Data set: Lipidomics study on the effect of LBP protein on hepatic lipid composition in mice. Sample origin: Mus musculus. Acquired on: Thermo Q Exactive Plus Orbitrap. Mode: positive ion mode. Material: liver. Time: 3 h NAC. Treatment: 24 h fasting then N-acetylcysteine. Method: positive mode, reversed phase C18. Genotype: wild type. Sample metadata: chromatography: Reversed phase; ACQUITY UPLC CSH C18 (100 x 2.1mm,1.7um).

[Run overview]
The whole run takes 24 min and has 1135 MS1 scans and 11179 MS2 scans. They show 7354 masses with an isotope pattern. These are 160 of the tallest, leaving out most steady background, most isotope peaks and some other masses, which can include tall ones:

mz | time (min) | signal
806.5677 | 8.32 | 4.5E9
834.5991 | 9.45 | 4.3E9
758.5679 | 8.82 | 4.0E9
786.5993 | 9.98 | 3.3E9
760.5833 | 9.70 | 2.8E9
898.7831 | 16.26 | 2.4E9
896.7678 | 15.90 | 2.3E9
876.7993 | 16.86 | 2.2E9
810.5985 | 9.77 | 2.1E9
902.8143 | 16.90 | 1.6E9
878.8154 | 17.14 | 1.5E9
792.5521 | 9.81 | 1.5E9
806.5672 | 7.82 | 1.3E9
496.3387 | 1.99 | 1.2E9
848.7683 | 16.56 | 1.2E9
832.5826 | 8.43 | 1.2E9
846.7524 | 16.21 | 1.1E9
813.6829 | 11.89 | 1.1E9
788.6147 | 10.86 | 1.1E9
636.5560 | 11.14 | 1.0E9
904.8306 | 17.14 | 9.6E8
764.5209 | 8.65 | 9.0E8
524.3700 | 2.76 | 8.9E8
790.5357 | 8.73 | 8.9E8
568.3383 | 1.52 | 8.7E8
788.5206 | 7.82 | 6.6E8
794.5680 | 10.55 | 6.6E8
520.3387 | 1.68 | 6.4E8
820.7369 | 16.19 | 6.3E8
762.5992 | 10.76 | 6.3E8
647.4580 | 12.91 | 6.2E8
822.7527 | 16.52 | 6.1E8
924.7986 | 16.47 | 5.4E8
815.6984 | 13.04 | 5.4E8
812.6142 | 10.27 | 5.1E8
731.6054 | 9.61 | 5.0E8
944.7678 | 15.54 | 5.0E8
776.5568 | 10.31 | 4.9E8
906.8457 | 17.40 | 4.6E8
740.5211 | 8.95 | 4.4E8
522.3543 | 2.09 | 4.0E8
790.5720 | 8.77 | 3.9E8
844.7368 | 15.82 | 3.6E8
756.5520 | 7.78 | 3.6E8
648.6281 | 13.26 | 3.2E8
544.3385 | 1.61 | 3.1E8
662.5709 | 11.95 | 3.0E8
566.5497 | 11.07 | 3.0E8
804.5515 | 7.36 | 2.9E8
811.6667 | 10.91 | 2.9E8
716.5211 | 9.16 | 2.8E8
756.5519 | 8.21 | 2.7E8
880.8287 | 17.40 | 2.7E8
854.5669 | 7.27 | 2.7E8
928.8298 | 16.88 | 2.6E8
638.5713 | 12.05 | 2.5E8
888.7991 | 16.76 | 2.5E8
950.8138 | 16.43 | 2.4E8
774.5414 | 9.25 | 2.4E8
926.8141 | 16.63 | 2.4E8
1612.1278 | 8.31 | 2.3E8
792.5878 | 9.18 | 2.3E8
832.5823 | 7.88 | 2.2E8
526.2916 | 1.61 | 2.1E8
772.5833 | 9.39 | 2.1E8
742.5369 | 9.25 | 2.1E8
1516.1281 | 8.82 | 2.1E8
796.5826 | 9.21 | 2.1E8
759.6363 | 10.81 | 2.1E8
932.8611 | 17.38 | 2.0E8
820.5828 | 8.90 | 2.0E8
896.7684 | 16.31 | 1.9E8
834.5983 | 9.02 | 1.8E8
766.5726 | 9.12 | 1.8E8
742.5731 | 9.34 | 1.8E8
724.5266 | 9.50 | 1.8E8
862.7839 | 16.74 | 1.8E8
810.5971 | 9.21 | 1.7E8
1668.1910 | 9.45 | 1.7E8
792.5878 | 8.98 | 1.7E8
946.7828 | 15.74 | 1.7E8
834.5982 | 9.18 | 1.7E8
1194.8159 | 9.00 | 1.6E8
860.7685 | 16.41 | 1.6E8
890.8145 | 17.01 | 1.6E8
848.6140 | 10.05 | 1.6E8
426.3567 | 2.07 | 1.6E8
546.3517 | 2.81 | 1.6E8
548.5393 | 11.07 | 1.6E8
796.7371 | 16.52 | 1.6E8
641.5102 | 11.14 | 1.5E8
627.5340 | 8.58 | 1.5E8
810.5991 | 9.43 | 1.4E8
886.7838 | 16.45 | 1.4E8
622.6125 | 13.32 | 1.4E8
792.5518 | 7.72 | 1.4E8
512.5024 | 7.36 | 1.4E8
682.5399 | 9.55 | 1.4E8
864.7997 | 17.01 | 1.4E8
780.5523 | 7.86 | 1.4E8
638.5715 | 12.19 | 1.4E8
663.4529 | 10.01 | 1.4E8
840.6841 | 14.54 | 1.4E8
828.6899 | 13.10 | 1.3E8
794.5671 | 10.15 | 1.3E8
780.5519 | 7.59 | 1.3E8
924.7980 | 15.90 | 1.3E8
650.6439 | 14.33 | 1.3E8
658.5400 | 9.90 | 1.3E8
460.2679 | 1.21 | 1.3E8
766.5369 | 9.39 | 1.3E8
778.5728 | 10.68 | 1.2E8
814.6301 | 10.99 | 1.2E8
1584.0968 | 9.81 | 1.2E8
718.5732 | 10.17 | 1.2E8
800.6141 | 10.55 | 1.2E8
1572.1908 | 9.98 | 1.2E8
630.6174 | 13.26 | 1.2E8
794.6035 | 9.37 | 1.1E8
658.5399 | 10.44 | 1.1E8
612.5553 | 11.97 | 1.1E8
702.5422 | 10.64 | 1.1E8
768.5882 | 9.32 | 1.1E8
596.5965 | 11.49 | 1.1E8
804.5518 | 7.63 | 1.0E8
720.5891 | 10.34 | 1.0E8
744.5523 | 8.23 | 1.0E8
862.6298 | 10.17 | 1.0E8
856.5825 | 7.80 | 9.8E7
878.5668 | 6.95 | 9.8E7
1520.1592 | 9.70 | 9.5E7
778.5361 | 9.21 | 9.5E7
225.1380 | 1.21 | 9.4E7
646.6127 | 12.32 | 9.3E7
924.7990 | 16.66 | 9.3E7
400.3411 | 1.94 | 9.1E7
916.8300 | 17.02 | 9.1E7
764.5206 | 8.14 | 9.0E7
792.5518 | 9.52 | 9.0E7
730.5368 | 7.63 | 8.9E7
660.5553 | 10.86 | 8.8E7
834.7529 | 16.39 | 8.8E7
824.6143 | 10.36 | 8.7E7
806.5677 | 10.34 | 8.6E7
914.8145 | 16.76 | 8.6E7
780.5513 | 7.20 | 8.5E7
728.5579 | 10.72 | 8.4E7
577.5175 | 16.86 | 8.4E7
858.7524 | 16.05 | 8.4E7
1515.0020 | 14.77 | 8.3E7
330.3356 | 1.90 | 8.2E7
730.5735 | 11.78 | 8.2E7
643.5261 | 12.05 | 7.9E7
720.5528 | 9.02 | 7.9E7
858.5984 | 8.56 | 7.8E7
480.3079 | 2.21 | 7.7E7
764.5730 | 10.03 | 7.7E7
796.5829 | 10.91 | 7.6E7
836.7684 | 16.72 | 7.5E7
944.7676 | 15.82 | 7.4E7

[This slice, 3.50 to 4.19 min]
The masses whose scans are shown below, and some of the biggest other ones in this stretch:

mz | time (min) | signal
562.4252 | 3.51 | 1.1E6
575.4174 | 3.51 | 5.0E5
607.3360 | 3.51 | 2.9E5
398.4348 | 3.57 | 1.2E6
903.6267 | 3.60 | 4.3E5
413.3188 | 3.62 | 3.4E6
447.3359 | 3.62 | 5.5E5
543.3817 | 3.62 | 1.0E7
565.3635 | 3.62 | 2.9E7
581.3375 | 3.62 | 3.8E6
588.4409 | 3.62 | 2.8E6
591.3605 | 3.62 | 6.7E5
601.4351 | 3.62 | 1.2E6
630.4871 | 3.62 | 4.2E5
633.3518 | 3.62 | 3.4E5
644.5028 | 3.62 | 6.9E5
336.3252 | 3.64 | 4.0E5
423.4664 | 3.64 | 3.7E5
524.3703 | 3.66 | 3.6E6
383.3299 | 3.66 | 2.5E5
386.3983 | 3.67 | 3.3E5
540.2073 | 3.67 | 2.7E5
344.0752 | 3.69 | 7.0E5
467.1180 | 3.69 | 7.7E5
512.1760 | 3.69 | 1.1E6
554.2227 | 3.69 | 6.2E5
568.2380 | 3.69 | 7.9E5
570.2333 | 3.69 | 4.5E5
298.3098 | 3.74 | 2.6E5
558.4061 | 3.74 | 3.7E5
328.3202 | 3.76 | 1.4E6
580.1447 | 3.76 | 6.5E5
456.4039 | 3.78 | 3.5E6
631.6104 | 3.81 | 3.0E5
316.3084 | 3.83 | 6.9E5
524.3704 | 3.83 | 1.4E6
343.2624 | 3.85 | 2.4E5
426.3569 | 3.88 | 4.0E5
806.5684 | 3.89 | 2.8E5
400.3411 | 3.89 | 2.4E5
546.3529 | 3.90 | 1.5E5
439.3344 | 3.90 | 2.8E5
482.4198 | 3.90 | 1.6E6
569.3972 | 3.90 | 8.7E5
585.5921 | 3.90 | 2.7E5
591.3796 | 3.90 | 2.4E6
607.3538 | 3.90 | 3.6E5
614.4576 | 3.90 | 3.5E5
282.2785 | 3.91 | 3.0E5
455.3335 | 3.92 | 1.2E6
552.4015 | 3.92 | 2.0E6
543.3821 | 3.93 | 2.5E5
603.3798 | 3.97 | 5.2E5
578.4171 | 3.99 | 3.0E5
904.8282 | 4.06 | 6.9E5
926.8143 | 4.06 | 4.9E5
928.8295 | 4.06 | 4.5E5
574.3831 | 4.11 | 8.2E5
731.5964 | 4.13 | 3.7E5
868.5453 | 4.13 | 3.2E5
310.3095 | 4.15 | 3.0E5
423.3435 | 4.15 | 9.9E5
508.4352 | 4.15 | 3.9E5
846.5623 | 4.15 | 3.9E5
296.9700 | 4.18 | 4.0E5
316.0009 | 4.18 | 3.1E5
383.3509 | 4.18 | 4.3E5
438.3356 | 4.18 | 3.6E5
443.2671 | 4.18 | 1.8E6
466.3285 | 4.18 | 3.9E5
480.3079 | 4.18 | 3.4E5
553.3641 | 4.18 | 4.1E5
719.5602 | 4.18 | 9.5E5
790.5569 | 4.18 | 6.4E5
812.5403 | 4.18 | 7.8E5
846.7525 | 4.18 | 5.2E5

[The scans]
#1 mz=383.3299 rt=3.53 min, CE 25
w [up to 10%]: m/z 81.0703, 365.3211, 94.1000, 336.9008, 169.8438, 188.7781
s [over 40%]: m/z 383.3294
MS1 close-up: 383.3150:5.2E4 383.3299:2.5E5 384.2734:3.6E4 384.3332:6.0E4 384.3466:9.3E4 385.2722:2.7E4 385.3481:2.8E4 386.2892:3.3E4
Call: Tentative composition C27H43O+.

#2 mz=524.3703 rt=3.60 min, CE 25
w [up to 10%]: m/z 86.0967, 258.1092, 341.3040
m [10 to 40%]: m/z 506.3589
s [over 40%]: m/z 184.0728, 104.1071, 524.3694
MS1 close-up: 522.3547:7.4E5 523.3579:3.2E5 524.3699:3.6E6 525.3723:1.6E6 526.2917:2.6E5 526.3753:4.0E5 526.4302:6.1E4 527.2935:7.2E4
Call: Fragments are those of a lysophosphatidylcholine. Mass fits LPC 18:0, C26H54NO7P, as [M+H]+.
Peaks:
  524.3694: C26H55NO7P+ precursor
  184.0728: C5H15NO4P+
  104.1071: C5H14NO+
  86.0967: C5H12N+

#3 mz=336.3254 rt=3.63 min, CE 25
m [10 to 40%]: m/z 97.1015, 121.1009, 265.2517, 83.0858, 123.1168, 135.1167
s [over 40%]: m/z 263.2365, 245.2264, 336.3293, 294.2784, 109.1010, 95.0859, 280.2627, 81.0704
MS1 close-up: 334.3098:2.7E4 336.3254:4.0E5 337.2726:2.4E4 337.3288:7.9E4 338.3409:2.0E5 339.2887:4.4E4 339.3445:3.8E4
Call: Tentative formulas, best first: C22H42NO+, score 0.75. Top candidate: [M+H]+ of C22H41NO. If C22H42NO+: assigned product ions: 294.2784 C19H36NO+, 263.2365 C18H31O+, 135.1167 C10H15+, 123.1168 C9H15+, 121.1009 C9H13+, 109.1010 C8H13+, 97.1015 C7H13+, 95.0859 C7H11+, 83.0858 C6H11+, 81.0704 C6H9+.

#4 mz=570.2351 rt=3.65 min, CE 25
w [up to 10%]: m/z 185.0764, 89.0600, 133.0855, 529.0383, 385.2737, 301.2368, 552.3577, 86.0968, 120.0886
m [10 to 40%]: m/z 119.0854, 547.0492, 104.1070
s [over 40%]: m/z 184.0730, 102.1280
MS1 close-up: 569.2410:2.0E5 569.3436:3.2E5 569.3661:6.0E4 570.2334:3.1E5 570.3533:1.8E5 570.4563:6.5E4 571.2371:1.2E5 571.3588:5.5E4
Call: Small ions: 119.0854 C9H11+, 104.1070 C5H14NO+, 102.1280 C6H16N+, 89.0600 C4H9O2+. The spectrum may be mixed.

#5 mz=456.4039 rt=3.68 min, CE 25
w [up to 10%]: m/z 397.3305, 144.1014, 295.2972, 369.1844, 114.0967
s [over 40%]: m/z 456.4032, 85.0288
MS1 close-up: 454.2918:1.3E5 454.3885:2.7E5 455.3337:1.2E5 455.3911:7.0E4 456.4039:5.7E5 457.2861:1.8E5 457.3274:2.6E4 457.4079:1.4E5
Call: Lipid: CAR 20:0 (C27H53NO4, [M+H]+).
Peaks:
  456.4032: C27H54NO4+ precursor
  397.3305: C24H45O4+ (loss of C3H9N)
  144.1014: C7H14NO2+
  85.0288: C4H5O2+

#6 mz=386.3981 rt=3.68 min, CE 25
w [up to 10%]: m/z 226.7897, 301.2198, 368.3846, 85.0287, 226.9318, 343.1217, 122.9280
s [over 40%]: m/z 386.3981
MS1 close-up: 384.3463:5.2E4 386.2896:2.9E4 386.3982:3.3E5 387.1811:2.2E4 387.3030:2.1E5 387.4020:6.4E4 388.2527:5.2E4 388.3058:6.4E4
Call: Tentative composition C24H52NO2+.

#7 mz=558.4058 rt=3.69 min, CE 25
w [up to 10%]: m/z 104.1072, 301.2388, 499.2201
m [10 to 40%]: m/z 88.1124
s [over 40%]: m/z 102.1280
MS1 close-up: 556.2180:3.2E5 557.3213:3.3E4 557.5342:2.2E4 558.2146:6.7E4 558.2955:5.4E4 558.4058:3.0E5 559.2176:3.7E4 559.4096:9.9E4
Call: Small ions: 104.1072 C5H14NO+, 102.1280 C6H16N+, 88.1124 C5H14N+.

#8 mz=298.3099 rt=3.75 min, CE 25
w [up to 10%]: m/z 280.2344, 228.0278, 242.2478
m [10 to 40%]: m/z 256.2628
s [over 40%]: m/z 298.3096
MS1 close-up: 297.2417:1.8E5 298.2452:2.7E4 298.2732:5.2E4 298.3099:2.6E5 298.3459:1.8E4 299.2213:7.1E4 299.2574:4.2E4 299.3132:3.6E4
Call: Likely formula C19H39NO ([M+H]+, ion C19H40NO+). (p = 0.75).
Peaks:
  298.3096: C19H40NO+ precursor
  256.2628: C16H34NO+ (loss of C3H6)
  242.2478: C15H32NO+ (loss of C4H8)

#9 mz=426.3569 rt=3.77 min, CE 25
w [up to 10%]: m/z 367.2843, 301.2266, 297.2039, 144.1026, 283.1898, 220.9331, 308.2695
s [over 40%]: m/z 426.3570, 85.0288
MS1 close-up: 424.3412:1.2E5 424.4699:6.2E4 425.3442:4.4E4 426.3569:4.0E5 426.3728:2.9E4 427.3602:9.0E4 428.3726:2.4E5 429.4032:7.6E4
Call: Lipid: CAR 18:1 (C25H47NO4, [M+H]+).
Peaks:
  426.3570: C25H48NO4+ precursor
  367.2843: C22H39O4+ (loss of C3H9N)
  85.0288: C4H5O2+

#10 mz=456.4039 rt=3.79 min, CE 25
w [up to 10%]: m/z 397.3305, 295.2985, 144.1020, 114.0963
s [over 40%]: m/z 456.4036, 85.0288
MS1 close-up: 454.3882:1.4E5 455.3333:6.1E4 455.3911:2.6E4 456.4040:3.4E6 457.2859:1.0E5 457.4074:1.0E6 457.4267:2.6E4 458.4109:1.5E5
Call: [M+H]+ of CAR 20:0, C27H53NO4 (rule-based lipid annotation). The spectrum gives chain length, not branching or attachment site.
Peaks:
  456.4036: C27H54NO4+ precursor
  397.3305: C24H45O4+ (loss of C3H9N)
  85.0288: C4H5O2+

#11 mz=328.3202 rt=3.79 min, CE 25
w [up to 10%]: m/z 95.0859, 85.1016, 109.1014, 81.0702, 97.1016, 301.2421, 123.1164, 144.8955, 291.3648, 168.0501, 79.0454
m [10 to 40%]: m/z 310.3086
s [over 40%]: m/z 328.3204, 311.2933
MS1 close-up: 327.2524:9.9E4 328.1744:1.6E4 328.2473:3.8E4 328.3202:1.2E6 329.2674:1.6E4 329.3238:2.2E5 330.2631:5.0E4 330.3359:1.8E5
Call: Composition C20H42NO2+; not identified further. This scan alone may not settle the call.

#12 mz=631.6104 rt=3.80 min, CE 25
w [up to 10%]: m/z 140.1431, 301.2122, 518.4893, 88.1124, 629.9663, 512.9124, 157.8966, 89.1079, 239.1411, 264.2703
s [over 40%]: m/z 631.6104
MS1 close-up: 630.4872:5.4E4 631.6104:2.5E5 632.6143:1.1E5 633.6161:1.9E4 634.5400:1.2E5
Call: Small ions: 140.1431 C9H18N+, 89.1079 C4H13N2+, 88.1124 C5H14N+.

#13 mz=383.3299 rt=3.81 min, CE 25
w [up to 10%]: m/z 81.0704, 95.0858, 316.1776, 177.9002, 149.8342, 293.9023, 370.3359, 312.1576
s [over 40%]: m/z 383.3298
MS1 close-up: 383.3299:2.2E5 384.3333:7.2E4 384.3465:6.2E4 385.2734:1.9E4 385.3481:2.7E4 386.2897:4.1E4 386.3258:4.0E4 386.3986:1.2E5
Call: Tentative composition C27H43O+.

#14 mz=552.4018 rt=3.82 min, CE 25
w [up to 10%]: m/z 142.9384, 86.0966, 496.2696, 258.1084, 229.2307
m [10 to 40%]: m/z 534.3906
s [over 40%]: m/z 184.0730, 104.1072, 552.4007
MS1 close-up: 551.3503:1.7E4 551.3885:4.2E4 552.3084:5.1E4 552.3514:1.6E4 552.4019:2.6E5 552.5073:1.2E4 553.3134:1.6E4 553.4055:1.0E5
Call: Fragments are those of a lysophosphatidylcholine. Mass fits LPC 20:0, C28H58NO7P, as [M+H]+. The spectrum gives chain length, not branching or attachment site.
Peaks:
  552.4007: C28H59NO7P+ precursor
  534.3906: C28H57NO6P+ (loss of H2O)
  184.0730: C5H15NO4P+
  104.1072: C5H14NO+
  86.0966: C5H12N+

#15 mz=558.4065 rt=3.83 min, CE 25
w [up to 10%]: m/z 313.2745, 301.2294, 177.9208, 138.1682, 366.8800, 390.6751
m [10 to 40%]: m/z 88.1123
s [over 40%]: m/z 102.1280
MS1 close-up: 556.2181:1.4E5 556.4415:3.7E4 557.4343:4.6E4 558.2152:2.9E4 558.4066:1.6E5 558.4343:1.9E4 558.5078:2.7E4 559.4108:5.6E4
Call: Small ions: 102.1280 C6H16N+, 88.1123 C5H14N+. Tentative formulas, best first: C34H57NO3P+, score 0.12.

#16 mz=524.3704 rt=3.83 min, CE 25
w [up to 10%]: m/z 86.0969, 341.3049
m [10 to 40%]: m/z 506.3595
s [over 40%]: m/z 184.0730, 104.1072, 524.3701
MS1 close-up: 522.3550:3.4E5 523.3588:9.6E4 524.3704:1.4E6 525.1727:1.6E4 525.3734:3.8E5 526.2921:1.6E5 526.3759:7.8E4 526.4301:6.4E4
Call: lysophosphatidylcholine; LPC 18:0; C26H54NO7P; [M+H]+.
Peaks:
  524.3701: C26H55NO7P+ precursor
  506.3595: C26H53NO6P+ (loss of H2O)
  184.0730: C5H15NO4P+
  104.1072: C5H14NO+
  86.0969: C5H12N+

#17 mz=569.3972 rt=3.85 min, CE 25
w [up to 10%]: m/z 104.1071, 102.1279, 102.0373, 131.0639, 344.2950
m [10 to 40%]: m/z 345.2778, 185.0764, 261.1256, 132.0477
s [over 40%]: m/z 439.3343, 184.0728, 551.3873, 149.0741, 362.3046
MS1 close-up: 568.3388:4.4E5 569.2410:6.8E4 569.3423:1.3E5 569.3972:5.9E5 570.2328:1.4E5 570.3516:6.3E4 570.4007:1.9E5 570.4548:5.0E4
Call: Mass differences fit H2O to 551.3873. Small ions: 104.1071 C5H14NO+, 102.1279 C6H16N+. Tentative formulas, best first: C31H57N2O5S+, score 0.33.

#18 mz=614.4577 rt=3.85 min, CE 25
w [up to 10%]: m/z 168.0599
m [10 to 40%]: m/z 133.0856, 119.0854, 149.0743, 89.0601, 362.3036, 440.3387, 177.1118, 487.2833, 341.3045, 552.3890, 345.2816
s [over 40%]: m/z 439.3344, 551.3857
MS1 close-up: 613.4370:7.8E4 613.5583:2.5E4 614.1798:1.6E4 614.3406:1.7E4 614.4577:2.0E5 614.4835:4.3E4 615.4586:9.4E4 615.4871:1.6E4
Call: Small ions: 119.0854 C9H11+, 89.0601 C4H9O2+.

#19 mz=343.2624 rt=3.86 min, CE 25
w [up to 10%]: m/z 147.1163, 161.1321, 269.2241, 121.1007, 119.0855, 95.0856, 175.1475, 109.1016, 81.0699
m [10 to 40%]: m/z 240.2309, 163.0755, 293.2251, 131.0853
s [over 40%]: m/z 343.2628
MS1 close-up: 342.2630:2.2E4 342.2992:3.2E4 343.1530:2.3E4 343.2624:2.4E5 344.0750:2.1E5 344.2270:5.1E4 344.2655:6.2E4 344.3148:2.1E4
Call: Tentative composition C23H35O2+. (p = 0.85).
Peaks:
  343.2628: C23H35O2+ precursor
  175.1475: C13H19+
  163.0755: C10H11O2+
  161.1321: C12H17+
  147.1163: C11H15+
  131.0853: C10H11+
  121.1007: C9H13+
  119.0855: C9H11+
  109.1016: C8H13+
  95.0856: C7H11+
  81.0699: C6H9+

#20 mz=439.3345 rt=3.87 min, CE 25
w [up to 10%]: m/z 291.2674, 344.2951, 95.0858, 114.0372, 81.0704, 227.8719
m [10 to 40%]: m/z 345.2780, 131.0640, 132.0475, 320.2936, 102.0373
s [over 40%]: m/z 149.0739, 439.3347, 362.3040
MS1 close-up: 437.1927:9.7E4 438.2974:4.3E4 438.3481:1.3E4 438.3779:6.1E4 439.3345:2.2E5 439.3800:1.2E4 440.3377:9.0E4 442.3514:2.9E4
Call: Small ions: 95.0858 C7H11+, 81.0704 C6H9+.

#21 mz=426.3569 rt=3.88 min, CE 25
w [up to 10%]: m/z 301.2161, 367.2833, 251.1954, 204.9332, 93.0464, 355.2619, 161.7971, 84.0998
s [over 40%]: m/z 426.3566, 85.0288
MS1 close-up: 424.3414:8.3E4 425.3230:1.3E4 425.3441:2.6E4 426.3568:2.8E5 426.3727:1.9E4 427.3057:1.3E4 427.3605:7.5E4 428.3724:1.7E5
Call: Tentative composition C25H48NO4+. This scan alone may not settle the call. (p = 0.71).
Peaks:
  426.3566: C25H48NO4+ precursor
  367.2833: C22H39O4+ (loss of C3H9N)
  85.0288: C4H5O2+

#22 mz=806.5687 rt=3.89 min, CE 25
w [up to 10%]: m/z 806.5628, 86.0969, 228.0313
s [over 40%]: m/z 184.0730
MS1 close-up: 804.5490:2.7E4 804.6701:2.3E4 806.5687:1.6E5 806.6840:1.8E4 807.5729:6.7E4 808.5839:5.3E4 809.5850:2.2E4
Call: Lipid: PC 38:6 (C46H80NO8P, [M+H]+).
Peaks:
  806.5628: C46H81NO8P+ precursor
  184.0730: C5H15NO4P+

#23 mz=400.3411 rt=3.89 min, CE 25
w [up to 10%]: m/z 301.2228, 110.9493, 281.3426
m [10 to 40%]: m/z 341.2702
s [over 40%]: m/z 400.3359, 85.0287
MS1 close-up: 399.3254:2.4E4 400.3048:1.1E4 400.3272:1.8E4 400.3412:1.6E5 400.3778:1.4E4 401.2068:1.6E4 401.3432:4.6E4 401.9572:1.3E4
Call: Mass differences fit C3H9N to 341.2702. Tentative formulas, best first: C23H46NO4+, score 0.74. If C23H46NO4+: fragments: 341.2702 C20H37O4+, 85.0287 C4H5O2+.

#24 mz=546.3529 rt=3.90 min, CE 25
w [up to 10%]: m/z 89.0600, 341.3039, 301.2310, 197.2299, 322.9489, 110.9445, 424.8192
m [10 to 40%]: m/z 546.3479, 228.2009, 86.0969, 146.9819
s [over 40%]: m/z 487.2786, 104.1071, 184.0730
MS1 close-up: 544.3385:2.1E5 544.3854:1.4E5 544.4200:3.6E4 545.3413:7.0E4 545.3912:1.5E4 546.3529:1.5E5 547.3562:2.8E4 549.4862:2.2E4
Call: Tentative: LPC 18:0 (C26H54NO7P, [M+Na]+).
Peaks:
  546.3479: C26H54NNaO7P+ precursor
  487.2786: C23H45NaO7P+ (loss of C3H9N)
  146.9819: C2H5NaO4P+
  104.1071: C5H14NO+

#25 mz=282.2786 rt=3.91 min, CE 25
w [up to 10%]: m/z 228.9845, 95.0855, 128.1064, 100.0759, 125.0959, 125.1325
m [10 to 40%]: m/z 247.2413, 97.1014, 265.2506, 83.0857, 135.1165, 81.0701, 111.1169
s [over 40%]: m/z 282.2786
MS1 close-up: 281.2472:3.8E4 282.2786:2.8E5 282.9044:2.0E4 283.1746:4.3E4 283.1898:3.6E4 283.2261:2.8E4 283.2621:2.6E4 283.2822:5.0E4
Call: A weak lead: FA 18:1 amide, C18H35NO, [M+H]+. (p = 0.62).
Peaks:
  282.2786: C18H36NO+ precursor
  247.2413: C18H31+ (loss of H2O + NH3)
  135.1165: C10H15+
  128.1064: C7H14NO+
  125.1325: C9H17+
  125.0959: C8H13O+
  111.1169: C8H15+
  100.0759: C5H10NO+
  97.1014: C7H13+
  95.0855: C7H11+
  83.0857: C6H11+
  81.0701: C6H9+

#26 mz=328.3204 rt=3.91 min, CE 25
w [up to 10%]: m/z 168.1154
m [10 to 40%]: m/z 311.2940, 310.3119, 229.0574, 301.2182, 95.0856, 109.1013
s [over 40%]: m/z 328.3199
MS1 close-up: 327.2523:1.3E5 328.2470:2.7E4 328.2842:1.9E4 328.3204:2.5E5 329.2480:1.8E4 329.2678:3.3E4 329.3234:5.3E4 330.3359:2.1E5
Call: Tentatively NAE 18:0, CCCCCCCCCCCCCCCCCC(=O)NCCO or a related isomer (C20H41NO2, [M+H]+). (p = 0.55).
Peaks:
  328.3199: C20H42NO2+ precursor
  311.2940: C20H39O2+ (loss of NH3)
  310.3119: C20H40NO+ (loss of H2O)
  109.1013: C8H13+
  95.0856: C7H11+

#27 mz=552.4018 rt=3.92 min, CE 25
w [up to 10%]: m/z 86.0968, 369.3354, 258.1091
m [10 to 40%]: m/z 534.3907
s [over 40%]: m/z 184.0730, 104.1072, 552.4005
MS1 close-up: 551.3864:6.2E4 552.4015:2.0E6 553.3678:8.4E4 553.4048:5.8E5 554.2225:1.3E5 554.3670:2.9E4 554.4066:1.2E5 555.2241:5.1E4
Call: Fragments are those of a lysophosphatidylcholine. Mass fits LPC 20:0, C28H58NO7P, as [M+H]+. Branching and the place of the chain on the backbone are not determined.
Peaks:
  552.4005: C28H59NO7P+ precursor
  534.3907: C28H57NO6P+ (loss of H2O)
  184.0730: C5H15NO4P+
  104.1072: C5H14NO+
  86.0968: C5H12N+

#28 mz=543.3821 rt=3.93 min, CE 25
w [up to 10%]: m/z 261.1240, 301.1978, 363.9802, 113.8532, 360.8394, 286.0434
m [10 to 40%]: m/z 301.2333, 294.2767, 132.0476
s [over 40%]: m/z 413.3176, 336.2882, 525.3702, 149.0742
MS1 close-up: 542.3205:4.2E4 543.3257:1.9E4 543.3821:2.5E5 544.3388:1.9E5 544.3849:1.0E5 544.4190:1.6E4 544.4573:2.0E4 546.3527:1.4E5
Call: Tentative composition C29H55N2O5S+. This spectrum alone may not be enough to confirm it.

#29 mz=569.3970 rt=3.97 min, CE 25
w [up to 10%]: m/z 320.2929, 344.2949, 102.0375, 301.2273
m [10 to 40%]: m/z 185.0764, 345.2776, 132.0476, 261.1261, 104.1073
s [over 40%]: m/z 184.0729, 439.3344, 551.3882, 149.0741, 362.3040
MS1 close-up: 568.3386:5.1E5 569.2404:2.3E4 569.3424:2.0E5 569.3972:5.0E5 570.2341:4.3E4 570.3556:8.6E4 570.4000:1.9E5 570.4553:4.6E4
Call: Mass differences fit H2O to 551.3882. Small ions: 104.1073 C5H14NO+. Tentative formulas, best first: C31H57N2O5S+, score 0.33.

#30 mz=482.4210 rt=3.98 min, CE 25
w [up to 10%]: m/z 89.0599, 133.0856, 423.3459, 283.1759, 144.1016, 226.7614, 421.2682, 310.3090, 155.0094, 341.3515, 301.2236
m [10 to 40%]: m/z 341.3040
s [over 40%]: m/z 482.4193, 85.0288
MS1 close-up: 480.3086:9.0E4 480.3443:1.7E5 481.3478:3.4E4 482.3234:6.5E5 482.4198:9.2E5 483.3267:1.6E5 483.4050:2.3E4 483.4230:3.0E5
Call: CAR 22:1, C29H55NO4, [M+H]+; acylcarnitine by its class-specific fragments.
Peaks:
  482.4193: C29H56NO4+ precursor
  423.3459: C26H47O4+ (loss of C3H9N)
  144.1016: C7H14NO2+
  85.0288: C4H5O2+

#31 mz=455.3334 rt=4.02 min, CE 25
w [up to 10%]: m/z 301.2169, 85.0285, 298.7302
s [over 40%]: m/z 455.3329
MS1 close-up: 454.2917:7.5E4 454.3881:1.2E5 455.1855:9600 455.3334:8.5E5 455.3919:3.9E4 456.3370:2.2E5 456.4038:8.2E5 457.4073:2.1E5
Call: Tentative composition C24H48NaO6+. This ion alone may not settle the call.

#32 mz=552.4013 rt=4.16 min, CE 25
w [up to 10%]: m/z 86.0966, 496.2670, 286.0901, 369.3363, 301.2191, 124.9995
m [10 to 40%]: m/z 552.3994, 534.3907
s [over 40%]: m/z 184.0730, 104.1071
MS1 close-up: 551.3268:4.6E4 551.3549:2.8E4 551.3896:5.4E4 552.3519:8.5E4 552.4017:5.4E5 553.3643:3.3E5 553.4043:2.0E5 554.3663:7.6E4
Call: Fragments are those of a lysophosphatidylcholine. Mass fits LPC 20:0, C28H58NO7P, as [M+H]+.
Peaks:
  552.3994: C28H59NO7P+ precursor
  534.3907: C28H57NO6P+ (loss of H2O)
  184.0730: C5H15NO4P+
  104.1071: C5H14NO+
  86.0966: C5H12N+

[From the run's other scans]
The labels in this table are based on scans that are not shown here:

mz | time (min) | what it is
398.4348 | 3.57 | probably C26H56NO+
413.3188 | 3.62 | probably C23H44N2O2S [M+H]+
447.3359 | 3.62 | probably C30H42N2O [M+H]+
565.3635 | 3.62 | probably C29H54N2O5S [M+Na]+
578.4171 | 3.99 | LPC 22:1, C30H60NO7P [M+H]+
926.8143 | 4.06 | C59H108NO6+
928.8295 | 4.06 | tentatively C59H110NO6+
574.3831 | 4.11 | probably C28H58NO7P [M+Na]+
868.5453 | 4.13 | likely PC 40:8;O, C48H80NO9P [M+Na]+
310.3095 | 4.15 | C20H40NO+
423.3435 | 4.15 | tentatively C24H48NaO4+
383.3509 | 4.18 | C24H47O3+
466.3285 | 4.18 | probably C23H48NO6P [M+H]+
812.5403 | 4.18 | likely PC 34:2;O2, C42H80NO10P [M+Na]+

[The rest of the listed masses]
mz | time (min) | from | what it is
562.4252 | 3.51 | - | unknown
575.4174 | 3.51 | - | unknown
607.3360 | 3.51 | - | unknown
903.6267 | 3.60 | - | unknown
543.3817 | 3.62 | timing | probably [M+H]+ of the molecule that gives 565.3635 (C29H54N2O5S)
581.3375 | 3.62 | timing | probably [M+K]+ of the molecule that gives 565.3635 (C29H54N2O5S)
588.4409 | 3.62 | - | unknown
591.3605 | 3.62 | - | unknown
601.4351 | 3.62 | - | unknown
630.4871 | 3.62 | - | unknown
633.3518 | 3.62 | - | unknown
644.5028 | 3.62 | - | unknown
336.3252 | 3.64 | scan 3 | unknown
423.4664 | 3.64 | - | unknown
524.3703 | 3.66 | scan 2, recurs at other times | LPC 18:0, C26H54NO7P [M+H]+ (perhaps background, or a peak's tail)
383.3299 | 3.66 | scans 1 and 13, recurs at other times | tentatively C27H43O+ (perhaps background, or a peak's tail)
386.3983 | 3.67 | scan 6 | tentatively C24H52NO2+
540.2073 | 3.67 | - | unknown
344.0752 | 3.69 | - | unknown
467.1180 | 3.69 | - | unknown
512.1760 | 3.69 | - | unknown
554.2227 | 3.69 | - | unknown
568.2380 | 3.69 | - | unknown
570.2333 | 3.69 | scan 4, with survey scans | probably an isotope peak of 568.2380
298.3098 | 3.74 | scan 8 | probably C19H39NO [M+H]+
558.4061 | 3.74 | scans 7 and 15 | unknown
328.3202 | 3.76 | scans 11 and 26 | tentatively NAE 18:0 or an isomer, C20H41NO2 [M+H]+
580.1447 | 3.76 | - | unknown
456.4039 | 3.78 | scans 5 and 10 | CAR 20:0, C27H53NO4 [M+H]+
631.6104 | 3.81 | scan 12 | unknown
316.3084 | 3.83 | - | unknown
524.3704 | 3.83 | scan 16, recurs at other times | LPC 18:0, C26H54NO7P [M+H]+ (perhaps background, or a peak's tail)
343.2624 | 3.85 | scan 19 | tentatively C23H35O2+
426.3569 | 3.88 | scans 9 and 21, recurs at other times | CAR 18:1, C25H47NO4 [M+H]+ (perhaps background, or a peak's tail)
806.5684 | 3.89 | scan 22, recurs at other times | PC 38:6, C46H80NO8P [M+H]+ (perhaps background, or a peak's tail)
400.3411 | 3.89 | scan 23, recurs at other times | unknown (perhaps background, or a peak's tail)
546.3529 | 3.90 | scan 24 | tentatively LPC 18:0 or an isomer, C26H54NO7P [M+Na]+
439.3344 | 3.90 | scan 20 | unknown
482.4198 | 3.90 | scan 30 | CAR 22:1, C29H55NO4 [M+H]+
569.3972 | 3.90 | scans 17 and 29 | unknown
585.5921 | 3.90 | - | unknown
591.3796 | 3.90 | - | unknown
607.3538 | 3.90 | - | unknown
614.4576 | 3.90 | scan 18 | unknown
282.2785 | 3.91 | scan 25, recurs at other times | tentatively FA 18:1 amide, C18H35NO [M+H]+, usually a lab contaminant (perhaps background, or a peak's tail)
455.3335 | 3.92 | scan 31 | tentatively C24H48NaO6+
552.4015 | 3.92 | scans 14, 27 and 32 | LPC 20:0, C28H58NO7P [M+H]+
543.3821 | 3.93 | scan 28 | tentatively C29H55N2O5S+
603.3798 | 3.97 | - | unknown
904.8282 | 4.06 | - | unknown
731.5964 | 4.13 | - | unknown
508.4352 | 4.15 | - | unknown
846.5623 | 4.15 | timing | probably [M+H]+ of the molecule that gives 868.5453 (likely PC 40:8;O)
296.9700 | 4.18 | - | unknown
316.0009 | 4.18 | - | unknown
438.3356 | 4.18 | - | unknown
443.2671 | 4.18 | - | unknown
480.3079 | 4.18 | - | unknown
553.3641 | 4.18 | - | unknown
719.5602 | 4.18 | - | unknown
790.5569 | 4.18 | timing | probably [M+H]+ of the molecule that gives 812.5403 (likely PC 34:2;O2)
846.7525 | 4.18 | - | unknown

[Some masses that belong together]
- At 3.62 min, 3 masses probably come from one molecule, C29H54N2O5S: 565.3635 [M+Na]+, 543.3817 [M+H]+ and 581.3375 [M+K]+.
- At 4.13 min, 2 masses probably come from one molecule, likely PC 40:8;O (C48H80NO9P): 868.5453 [M+Na]+ and 846.5623 [M+H]+.
- At 4.18 min, 2 masses probably come from one molecule, likely PC 34:2;O2 (C42H80NO10P): 812.5403 [M+Na]+ and 790.5569 [M+H]+.